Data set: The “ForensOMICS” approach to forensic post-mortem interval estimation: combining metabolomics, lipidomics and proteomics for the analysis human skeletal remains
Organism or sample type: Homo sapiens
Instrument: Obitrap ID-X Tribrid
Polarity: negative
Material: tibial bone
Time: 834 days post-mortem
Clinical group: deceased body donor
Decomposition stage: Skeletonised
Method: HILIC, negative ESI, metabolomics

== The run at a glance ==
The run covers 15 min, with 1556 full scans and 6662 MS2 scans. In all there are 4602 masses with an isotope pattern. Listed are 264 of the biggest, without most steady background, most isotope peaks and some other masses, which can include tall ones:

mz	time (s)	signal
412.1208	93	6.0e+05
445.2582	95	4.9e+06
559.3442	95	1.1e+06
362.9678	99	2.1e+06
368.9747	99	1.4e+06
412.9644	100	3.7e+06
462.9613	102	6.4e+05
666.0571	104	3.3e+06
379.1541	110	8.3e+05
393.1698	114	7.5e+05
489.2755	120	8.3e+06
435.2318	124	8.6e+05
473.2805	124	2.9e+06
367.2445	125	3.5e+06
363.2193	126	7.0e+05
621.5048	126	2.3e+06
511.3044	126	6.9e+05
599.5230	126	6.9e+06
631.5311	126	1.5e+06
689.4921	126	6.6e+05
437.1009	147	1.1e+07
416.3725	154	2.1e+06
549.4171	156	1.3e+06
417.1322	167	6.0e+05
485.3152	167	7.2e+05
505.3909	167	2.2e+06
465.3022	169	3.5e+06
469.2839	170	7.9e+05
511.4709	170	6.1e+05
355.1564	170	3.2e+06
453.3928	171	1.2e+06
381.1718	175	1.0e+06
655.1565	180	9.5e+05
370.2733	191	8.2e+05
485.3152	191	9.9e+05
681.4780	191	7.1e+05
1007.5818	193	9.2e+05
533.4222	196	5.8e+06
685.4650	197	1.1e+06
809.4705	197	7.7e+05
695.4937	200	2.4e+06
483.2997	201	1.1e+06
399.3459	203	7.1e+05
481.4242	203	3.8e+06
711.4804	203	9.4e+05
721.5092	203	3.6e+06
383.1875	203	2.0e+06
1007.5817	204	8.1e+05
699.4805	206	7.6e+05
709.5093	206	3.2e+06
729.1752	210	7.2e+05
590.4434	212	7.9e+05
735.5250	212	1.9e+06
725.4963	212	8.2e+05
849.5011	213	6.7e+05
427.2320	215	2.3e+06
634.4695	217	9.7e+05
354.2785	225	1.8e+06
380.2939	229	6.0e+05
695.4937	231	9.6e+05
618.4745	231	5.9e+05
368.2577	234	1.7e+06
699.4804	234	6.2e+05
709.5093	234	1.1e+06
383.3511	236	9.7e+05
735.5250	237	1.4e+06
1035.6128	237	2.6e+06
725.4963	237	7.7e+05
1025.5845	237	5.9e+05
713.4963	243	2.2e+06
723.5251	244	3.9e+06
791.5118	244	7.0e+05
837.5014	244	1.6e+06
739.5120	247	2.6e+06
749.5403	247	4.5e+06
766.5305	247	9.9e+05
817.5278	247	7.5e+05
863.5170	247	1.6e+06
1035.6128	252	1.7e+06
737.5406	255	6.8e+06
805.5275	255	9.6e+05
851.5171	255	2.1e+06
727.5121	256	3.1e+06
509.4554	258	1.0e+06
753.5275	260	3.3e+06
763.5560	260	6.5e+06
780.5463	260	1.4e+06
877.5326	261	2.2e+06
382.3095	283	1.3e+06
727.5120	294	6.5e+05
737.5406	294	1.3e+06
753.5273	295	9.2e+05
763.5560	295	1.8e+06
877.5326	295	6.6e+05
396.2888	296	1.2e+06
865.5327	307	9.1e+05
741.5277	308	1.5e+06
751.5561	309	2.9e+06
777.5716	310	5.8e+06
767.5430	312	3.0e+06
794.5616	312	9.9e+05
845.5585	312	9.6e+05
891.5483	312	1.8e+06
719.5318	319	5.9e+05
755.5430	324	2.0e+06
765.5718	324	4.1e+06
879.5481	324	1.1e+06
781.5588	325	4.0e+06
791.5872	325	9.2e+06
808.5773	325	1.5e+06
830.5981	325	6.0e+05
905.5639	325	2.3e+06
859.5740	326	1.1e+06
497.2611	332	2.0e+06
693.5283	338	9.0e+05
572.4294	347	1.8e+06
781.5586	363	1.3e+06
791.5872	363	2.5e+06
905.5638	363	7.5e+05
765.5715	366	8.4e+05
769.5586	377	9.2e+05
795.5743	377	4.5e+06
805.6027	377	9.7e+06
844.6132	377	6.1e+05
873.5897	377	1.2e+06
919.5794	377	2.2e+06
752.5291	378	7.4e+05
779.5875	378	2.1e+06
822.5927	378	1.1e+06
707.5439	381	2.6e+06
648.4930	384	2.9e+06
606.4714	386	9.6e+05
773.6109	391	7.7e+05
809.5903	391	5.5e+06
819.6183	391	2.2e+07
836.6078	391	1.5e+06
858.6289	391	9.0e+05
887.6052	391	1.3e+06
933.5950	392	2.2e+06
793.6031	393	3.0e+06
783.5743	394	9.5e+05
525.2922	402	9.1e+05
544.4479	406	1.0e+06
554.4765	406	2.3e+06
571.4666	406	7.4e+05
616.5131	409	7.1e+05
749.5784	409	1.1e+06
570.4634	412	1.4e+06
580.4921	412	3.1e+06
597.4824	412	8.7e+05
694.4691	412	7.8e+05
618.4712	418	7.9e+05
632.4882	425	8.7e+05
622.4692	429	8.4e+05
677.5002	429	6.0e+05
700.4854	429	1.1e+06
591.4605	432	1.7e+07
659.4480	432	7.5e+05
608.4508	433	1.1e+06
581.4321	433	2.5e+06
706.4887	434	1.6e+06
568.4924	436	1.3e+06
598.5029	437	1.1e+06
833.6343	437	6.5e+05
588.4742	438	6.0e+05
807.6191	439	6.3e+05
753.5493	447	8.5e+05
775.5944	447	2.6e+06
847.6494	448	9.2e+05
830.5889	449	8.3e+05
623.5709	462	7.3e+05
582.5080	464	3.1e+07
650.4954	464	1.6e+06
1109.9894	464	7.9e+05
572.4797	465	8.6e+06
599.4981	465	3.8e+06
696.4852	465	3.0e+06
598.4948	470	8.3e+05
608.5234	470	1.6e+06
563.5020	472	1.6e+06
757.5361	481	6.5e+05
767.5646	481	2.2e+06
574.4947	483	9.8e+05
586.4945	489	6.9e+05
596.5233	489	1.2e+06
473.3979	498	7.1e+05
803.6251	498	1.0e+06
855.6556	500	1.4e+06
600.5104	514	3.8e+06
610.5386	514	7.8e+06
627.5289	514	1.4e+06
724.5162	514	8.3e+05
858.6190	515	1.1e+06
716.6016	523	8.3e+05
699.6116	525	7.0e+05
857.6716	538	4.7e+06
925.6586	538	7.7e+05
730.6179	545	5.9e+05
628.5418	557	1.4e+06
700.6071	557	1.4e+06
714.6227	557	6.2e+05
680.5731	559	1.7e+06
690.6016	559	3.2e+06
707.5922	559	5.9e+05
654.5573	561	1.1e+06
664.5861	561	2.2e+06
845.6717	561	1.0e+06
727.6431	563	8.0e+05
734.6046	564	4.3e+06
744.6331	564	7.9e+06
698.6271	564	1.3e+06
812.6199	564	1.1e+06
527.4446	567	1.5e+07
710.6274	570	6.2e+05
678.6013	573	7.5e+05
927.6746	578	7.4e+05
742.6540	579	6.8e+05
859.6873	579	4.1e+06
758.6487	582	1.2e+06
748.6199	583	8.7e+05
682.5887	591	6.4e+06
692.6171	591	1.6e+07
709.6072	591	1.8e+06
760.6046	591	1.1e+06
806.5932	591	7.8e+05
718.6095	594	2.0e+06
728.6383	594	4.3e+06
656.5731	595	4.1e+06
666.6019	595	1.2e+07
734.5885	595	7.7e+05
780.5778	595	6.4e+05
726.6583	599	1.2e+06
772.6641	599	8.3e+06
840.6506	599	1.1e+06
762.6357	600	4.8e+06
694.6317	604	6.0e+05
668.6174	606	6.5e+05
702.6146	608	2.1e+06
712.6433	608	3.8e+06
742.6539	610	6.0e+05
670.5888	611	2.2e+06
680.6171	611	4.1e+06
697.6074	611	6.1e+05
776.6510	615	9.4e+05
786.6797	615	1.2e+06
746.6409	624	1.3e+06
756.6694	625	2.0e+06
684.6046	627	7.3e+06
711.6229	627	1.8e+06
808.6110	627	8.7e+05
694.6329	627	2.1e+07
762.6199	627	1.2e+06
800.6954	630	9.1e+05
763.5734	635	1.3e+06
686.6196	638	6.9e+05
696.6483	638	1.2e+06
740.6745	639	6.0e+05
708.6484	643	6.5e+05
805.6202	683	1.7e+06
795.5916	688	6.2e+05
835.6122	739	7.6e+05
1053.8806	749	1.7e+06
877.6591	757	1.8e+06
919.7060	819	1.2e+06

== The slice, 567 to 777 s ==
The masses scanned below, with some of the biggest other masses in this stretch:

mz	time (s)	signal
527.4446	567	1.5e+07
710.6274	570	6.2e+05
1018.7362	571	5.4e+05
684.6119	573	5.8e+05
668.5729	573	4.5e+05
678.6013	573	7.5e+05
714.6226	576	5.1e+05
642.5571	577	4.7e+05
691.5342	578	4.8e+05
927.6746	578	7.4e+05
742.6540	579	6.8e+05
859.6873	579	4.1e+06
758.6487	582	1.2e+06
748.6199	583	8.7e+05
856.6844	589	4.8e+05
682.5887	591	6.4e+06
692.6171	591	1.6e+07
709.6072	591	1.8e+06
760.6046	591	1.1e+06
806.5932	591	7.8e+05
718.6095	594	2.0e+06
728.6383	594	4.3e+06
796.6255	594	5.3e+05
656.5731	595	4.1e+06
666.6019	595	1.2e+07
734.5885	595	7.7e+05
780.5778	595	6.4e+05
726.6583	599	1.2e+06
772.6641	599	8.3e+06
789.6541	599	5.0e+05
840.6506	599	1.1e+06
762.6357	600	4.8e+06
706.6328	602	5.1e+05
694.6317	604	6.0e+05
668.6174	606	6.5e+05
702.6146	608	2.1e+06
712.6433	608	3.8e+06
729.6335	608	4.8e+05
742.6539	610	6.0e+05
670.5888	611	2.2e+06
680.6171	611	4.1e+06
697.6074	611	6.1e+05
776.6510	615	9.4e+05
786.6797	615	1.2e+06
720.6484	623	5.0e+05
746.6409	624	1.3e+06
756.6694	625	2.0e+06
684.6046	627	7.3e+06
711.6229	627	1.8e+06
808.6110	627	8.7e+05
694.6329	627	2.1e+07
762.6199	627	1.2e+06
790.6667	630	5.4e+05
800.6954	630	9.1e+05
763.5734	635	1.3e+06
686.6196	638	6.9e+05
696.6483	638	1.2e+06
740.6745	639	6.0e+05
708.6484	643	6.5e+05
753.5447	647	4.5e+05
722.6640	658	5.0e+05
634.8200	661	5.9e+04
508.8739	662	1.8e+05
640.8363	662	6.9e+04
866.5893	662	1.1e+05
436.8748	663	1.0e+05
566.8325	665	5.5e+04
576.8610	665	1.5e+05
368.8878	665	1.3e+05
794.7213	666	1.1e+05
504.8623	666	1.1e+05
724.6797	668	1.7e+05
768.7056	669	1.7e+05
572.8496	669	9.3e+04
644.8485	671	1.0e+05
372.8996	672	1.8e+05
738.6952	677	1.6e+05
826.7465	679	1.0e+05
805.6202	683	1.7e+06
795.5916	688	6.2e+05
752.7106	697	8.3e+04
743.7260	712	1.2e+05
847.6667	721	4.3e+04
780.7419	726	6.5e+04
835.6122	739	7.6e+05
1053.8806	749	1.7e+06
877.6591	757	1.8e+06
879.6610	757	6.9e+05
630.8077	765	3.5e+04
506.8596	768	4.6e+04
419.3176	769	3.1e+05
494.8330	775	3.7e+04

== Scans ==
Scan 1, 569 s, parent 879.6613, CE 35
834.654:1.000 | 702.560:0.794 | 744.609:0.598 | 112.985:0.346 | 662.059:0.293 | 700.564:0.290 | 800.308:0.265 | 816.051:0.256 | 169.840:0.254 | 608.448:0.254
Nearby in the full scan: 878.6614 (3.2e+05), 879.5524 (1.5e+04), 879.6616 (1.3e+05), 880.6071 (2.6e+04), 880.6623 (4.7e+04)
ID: Ion formula probably C48H93N2NaO8P-. Another ion of the same compound would help confirm this.

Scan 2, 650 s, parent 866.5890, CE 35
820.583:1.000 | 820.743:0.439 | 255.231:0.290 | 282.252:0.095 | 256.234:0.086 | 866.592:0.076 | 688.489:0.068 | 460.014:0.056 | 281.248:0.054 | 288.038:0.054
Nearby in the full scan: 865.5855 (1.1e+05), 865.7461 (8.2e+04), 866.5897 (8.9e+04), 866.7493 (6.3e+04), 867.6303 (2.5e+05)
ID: Ion formula probably C48H85NO10P-.
Fragment ions: m/z 255.231 C16H31O2- | m/z 281.248 C18H33O2- | m/z 688.489 C37H71NO8P- | m/z 820.583 C47H83NO8P- | m/z 866.592 C48H85NO10P- precursor

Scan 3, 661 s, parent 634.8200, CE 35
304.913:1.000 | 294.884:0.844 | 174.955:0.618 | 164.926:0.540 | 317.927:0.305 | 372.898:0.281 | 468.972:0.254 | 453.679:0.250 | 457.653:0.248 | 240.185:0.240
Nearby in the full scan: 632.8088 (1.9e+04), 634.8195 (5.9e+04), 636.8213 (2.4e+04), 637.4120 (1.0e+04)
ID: Likely inorganic or metal-containing ion.

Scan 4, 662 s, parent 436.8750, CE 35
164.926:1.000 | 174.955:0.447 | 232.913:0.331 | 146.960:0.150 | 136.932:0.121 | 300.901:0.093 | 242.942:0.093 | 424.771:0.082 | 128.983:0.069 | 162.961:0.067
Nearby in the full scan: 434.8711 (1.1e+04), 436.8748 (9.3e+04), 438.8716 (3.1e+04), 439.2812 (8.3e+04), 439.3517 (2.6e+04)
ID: Likely inorganic or metal-containing ion.

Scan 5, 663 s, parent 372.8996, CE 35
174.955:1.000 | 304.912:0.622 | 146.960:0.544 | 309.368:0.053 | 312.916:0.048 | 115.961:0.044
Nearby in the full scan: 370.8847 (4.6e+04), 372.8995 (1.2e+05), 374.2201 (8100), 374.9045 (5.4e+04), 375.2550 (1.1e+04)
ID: Likely inorganic or metal-containing ion.

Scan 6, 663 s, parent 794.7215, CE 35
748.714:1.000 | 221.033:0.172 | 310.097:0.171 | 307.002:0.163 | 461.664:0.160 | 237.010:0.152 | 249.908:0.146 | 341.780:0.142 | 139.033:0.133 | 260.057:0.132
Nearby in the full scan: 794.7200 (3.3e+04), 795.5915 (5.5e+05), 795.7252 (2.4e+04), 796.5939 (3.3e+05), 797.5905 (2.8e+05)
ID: Ion formula probably C49H96NO6-.

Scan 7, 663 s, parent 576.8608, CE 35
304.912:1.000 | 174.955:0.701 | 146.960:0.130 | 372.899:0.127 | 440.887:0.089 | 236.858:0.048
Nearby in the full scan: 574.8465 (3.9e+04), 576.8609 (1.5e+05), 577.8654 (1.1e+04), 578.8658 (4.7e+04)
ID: Likely inorganic or metal-containing ion.

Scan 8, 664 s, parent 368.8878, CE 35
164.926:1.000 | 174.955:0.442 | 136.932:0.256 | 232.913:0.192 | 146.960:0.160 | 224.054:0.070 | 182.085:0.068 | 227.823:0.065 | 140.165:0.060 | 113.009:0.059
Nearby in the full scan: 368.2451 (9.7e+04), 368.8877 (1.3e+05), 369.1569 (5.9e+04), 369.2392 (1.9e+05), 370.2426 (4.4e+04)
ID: Likely inorganic or metal-containing ion. The spectrum may be mixed.

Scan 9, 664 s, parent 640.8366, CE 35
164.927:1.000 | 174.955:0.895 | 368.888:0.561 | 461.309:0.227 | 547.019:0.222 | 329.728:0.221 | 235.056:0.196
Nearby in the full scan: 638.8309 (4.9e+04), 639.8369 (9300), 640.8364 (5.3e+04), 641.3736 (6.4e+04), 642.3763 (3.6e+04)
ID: Likely inorganic or metal-containing ion. The spectrum may be mixed.

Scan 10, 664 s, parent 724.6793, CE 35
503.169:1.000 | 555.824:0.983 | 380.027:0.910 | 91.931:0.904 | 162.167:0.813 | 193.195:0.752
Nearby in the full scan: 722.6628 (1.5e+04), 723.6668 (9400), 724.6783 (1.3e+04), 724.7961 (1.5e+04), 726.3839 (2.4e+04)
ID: Ion formula probably C45H90NO5-. A better scan would help confirm this. Much of the strong signal is not assigned to this ion. The spectrum may be mixed.

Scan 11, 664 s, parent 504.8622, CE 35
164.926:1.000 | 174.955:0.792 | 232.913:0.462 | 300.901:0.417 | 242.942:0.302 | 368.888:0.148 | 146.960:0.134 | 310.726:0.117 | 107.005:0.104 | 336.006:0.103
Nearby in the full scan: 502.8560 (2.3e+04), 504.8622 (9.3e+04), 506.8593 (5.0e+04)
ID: Likely inorganic or metal-containing ion.

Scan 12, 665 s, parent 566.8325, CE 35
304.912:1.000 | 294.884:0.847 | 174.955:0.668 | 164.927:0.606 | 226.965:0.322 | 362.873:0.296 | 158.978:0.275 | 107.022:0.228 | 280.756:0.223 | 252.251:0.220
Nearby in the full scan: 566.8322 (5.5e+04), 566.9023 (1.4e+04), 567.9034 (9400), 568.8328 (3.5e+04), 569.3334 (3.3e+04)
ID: Likely inorganic or metal-containing ion.

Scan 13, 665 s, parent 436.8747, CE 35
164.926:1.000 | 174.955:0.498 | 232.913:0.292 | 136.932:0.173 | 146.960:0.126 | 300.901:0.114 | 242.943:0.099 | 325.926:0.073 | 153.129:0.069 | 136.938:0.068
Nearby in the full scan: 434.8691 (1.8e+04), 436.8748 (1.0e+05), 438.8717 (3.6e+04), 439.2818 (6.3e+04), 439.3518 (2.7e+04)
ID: Likely inorganic or metal-containing ion.

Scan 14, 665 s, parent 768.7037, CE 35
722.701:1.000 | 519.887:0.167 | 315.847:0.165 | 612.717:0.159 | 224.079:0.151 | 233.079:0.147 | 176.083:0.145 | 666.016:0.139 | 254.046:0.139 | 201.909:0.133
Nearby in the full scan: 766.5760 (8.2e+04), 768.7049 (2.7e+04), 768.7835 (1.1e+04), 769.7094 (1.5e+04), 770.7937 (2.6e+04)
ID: Ion formula probably C47H94NO6-.

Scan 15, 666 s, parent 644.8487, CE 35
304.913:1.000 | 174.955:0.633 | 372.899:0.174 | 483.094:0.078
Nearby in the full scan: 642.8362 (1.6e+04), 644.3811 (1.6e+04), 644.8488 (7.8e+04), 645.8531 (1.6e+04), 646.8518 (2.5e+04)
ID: Likely inorganic or metal-containing ion.

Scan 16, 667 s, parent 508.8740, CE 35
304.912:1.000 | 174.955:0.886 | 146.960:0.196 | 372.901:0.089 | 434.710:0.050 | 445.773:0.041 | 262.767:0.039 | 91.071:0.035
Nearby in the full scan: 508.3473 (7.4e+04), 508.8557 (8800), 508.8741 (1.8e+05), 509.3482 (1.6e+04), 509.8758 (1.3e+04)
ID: Likely inorganic or metal-containing ion.

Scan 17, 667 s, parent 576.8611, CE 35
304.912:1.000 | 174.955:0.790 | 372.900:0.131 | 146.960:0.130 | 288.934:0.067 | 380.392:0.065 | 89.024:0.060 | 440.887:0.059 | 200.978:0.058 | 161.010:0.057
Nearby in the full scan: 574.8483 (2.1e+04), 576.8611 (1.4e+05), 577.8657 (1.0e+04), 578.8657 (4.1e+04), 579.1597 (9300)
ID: Likely inorganic or metal-containing ion.

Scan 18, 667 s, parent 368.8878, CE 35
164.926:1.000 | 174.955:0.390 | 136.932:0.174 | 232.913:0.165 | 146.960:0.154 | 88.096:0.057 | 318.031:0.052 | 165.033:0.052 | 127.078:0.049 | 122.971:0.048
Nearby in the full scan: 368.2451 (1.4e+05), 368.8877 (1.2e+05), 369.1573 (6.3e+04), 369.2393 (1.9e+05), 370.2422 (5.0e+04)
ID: Likely inorganic or metal-containing ion. The spectrum may be mixed.

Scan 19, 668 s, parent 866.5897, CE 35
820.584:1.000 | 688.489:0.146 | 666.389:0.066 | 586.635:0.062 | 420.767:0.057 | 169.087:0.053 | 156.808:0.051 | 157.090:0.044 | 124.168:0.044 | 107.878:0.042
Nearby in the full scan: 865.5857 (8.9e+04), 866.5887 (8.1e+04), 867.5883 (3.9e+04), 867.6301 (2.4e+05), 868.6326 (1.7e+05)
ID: Ion formula probably C48H85NO10P-.
Fragment ions: m/z 169.087 C9H13O3- | m/z 688.489 C37H71NO8P- | m/z 820.584 C47H83NO8P-

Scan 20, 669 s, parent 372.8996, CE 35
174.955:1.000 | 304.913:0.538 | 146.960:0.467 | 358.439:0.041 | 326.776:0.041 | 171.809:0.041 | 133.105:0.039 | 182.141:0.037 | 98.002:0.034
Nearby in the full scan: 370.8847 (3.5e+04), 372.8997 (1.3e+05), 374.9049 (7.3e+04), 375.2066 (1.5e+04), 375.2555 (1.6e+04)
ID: Likely inorganic or metal-containing ion.

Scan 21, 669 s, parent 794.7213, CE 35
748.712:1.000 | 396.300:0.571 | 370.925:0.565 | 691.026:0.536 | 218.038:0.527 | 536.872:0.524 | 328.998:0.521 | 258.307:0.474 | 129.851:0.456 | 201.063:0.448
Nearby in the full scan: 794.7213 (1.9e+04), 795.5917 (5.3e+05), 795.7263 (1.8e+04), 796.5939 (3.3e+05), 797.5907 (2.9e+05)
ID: Ion formula probably C49H96NO6-. Much of the strong signal is not assigned to this ion.

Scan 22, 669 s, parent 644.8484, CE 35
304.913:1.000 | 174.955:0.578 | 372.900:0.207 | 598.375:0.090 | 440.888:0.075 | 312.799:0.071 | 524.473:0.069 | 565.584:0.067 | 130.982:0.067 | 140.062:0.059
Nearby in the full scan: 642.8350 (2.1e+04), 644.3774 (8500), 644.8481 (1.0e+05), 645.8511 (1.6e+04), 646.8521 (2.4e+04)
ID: Likely inorganic or metal-containing ion.

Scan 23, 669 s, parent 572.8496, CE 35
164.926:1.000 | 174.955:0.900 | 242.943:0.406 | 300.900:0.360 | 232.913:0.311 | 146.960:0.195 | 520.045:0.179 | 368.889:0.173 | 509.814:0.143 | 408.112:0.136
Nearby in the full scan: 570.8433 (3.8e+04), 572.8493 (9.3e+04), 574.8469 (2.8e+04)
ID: Likely inorganic or metal-containing ion.

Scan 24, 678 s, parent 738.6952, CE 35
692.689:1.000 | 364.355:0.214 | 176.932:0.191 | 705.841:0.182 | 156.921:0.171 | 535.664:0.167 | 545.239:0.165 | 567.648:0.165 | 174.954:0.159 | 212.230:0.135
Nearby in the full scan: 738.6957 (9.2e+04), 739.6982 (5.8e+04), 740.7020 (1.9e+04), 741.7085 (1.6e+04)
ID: Ion formula probably C46H92NO5-.

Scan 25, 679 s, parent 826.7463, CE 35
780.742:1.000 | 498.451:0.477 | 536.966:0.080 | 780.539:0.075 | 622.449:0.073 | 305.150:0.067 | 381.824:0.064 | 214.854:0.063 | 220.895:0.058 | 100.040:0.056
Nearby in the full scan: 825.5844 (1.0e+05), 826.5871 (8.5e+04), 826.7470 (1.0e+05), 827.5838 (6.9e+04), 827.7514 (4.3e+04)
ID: Ion formula probably C50H100NO7-. A better scan would help confirm this.
Fragment ions: m/z 100.040 C4H6NO2- | m/z 498.451 C30H60NO4- | m/z 780.742 C49H98NO5-

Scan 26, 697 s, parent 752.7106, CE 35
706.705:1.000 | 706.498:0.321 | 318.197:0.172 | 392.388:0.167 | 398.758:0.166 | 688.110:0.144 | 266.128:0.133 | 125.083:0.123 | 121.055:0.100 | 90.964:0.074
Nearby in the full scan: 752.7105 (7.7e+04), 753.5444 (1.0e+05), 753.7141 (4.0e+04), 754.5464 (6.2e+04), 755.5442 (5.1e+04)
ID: Ion formula probably C47H94NO5-.
Fragment ions: m/z 392.388 C26H50NO- | m/z 706.705 C46H92NO3-

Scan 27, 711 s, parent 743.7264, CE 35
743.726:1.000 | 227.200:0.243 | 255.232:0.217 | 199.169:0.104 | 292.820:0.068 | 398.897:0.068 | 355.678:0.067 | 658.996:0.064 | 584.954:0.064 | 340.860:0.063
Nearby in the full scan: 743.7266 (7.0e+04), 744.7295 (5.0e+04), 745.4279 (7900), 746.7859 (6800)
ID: Formula candidates: C50H95O3- 0.11.

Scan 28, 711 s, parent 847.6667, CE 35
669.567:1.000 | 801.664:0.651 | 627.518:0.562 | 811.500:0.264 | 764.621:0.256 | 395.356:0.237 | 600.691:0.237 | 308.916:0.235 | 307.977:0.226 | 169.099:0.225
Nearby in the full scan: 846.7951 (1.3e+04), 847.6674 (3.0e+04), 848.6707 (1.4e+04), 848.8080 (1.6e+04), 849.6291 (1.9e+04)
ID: Mass differences fit CH2O2 to 801.664.

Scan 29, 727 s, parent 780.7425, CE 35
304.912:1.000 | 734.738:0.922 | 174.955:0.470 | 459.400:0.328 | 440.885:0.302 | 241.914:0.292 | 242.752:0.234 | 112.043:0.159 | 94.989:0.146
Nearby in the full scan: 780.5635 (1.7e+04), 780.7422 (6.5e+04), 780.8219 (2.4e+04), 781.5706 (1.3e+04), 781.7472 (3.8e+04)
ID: Ion formula probably C49H98NO5-. Much of the strong signal is not assigned to this ion.

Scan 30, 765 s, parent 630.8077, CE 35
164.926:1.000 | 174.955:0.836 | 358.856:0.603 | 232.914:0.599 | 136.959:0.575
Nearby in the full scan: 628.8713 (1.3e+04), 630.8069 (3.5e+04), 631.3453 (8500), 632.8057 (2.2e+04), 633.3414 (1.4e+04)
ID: Likely inorganic or metal-containing ion.

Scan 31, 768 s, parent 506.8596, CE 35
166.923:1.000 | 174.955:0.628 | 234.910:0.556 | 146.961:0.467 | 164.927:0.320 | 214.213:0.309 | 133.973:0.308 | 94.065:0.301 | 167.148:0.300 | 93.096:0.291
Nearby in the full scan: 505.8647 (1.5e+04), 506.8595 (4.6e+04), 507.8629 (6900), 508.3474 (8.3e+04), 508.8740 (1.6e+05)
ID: Likely inorganic or metal-containing ion.

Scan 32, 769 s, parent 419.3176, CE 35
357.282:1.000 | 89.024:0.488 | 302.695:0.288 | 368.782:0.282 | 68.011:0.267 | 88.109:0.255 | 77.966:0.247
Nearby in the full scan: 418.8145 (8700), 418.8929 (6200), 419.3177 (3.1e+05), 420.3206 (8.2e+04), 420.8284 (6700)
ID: Formula candidates: C26H43O4- 0.27.

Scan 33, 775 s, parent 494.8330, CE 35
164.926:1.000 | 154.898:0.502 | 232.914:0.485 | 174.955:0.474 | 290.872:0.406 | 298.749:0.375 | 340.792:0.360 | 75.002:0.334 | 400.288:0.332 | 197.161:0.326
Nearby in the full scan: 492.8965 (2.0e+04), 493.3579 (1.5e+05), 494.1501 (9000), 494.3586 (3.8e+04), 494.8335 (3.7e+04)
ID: Likely inorganic or metal-containing ion. The spectrum may be mixed.

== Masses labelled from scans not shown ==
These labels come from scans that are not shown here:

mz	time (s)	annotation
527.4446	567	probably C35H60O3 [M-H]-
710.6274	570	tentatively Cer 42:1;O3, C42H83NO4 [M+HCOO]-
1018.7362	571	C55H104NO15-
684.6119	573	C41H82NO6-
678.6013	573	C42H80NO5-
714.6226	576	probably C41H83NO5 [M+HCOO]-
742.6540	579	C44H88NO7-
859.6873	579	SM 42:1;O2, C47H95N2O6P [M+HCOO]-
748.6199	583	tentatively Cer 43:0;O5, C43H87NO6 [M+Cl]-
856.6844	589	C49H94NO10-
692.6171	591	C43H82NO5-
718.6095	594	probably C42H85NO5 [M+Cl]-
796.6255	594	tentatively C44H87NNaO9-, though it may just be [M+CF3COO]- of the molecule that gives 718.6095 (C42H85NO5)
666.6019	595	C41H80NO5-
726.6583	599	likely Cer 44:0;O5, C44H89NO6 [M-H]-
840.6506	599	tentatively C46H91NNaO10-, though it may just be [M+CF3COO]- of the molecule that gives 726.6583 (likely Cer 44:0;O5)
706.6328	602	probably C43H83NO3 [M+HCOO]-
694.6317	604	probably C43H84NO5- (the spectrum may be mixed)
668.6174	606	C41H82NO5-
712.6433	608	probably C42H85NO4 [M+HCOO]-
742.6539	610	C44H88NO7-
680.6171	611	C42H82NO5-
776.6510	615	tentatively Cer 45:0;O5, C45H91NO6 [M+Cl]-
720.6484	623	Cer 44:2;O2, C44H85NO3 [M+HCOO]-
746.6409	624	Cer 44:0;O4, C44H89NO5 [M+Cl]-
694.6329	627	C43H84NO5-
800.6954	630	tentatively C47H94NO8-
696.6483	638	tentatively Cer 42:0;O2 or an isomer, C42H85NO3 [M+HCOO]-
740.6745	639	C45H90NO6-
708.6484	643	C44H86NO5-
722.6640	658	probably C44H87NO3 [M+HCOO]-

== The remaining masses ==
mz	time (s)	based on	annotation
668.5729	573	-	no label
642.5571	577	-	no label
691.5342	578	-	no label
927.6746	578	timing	probably [M+HCOO+HCOONa]- of the molecule that gives 859.6873 (SM 42:1;O2)
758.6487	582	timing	probably [M+HCOO]- of the molecule that gives 748.6199 (tentatively Cer 43:0;O5)
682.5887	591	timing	probably [M+Cl]- of the molecule that gives 692.6171 (C42H81NO3)
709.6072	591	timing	probably [M+NO3]- of the molecule that gives 692.6171 (C42H81NO3)
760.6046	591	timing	probably [M+HCOO+HCOONa]- of the molecule that gives 692.6171 (C42H81NO3)
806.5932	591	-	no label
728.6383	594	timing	probably [M+HCOO]- of the molecule that gives 718.6095 (C42H85NO5)
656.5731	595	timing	probably [M+Cl]- of the molecule that gives 666.6019 (C40H79NO3)
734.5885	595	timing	probably [M+HCOO+HCOONa]- of the molecule that gives 666.6019 (C40H79NO3)
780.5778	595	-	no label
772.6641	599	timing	probably [M+HCOO]- of the molecule that gives 726.6583 (likely Cer 44:0;O5)
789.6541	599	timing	probably [M+NO3]- of the molecule that gives 726.6583 (likely Cer 44:0;O5)
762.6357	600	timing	probably [M+Cl]- of the molecule that gives 726.6583 (likely Cer 44:0;O5)
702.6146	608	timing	probably [M+Cl]- of the molecule that gives 712.6433 (C42H85NO4)
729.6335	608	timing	probably [M+NO3]- of the molecule that gives 712.6433 (C42H85NO4)
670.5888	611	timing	probably [M+Cl]- of the molecule that gives 680.6171 (C41H81NO3)
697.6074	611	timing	probably [M+NO3]- of the molecule that gives 680.6171 (C41H81NO3)
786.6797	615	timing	probably [M+HCOO]- of the molecule that gives 776.6510 (tentatively Cer 45:0;O5)
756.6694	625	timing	probably [M+HCOO]- of the molecule that gives 746.6409 (Cer 44:0;O4)
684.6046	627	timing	probably [M+Cl]- of the molecule that gives 694.6329 (C42H83NO3)
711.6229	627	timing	probably [M+NO3]- of the molecule that gives 694.6329 (C42H83NO3)
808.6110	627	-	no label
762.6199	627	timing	probably [M+HCOO+HCOONa]- of the molecule that gives 694.6329 (C42H83NO3)
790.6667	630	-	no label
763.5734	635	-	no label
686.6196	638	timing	probably [M+Cl]- of the molecule that gives 696.6483 (tentatively Cer 42:0;O2 or an isomer)
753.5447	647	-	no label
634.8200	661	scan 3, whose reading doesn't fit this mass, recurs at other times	no label (perhaps background, or a peak's tail)
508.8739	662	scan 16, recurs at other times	probably an inorganic or metal-containing ion (perhaps background, or a peak's tail)
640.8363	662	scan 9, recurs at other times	probably an inorganic or metal-containing ion (perhaps background, or a peak's tail)
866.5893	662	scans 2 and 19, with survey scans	probably an isotope peak of 865.5859, and not the ion that its scan alone suggests
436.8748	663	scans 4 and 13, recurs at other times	probably an inorganic or metal-containing ion (perhaps background, or a peak's tail)
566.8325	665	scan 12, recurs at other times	probably an inorganic or metal-containing ion (perhaps background, or a peak's tail)
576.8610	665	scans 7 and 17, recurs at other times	probably an inorganic or metal-containing ion (perhaps background, or a peak's tail)
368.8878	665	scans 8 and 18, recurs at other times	probably an inorganic or metal-containing ion (perhaps background, or a peak's tail)
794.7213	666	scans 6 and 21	tentatively C49H96NO6-
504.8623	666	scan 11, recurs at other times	probably an inorganic or metal-containing ion (perhaps background, or a peak's tail)
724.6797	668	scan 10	tentatively C45H90NO5- (the spectrum may be mixed)
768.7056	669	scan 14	tentatively C47H94NO6-
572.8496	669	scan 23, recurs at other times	probably an inorganic or metal-containing ion (perhaps background, or a peak's tail)
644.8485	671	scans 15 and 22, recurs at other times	probably an inorganic or metal-containing ion (perhaps background, or a peak's tail)
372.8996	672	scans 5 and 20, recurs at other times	probably an inorganic or metal-containing ion (perhaps background, or a peak's tail)
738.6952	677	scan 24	tentatively C46H92NO5-
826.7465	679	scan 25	tentatively C50H100NO7-
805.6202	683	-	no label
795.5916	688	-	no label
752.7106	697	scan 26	tentatively C47H94NO5-
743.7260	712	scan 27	no label
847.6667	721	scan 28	no label
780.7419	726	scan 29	tentatively C49H98NO5- (the spectrum may be mixed)
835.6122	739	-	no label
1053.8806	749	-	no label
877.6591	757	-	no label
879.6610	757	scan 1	tentatively C48H93N2NaO8P-
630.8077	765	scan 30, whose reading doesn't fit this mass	no label
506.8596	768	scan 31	probably an inorganic or metal-containing ion
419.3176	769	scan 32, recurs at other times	no label (perhaps background, or a peak's tail)
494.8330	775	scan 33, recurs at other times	probably an inorganic or metal-containing ion (perhaps background, or a peak's tail)

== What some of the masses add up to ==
- At 579 s, 2 masses probably come from one molecule, SM 42:1;O2 (C47H95N2O6P): 859.6873 [M+HCOO]- and 927.6746 [M+HCOO+HCOONa]-.
- At 583 s, 2 masses probably come from one molecule, tentatively Cer 43:0;O5 (C43H87NO6): 748.6199 [M+Cl]- and 758.6487 [M+HCOO]-.
- At 591 s, 4 masses probably come from one molecule, C42H81NO3: 692.6171 [M+HCOO]-, 682.5887 [M+Cl]-, 709.6072 [M+NO3]- and 760.6046 [M+HCOO+HCOONa]-.
- At 594 s, 2 masses probably come from one molecule, C42H85NO5: 718.6095 [M+Cl]- and 728.6383 [M+HCOO]-.
- At 595 s, 3 masses probably come from one molecule, C40H79NO3: 666.6019 [M+HCOO]-, 656.5731 [M+Cl]- and 734.5885 [M+HCOO+HCOONa]-.
- At 599 s, 4 masses probably come from one molecule, likely Cer 44:0;O5 (C44H89NO6): 726.6583 [M-H]-, 772.6641 [M+HCOO]-, 762.6357 [M+Cl]- and 789.6541 [M+NO3]-.
- At 608 s, 3 masses probably come from one molecule, C42H85NO4: 712.6433 [M+HCOO]-, 702.6146 [M+Cl]- and 729.6335 [M+NO3]-.
- At 611 s, 3 masses probably come from one molecule, C41H81NO3: 680.6171 [M+HCOO]-, 670.5888 [M+Cl]- and 697.6074 [M+NO3]-.
- At 615 s, 2 masses probably come from one molecule, tentatively Cer 45:0;O5 (C45H91NO6): 776.6510 [M+Cl]- and 786.6797 [M+HCOO]-.
- At 624 s, 2 masses probably come from one molecule, Cer 44:0;O4 (C44H89NO5): 746.6409 [M+Cl]- and 756.6694 [M+HCOO]-.
- At 627 s, 4 masses probably come from one molecule, C42H83NO3: 694.6329 [M+HCOO]-, 684.6046 [M+Cl]-, 711.6229 [M+NO3]- and 762.6199 [M+HCOO+HCOONa]-.
- At 638 s, 2 masses probably come from one molecule, tentatively Cer 42:0;O2 or an isomer (C42H85NO3): 696.6483 [M+HCOO]- and 686.6196 [M+Cl]-.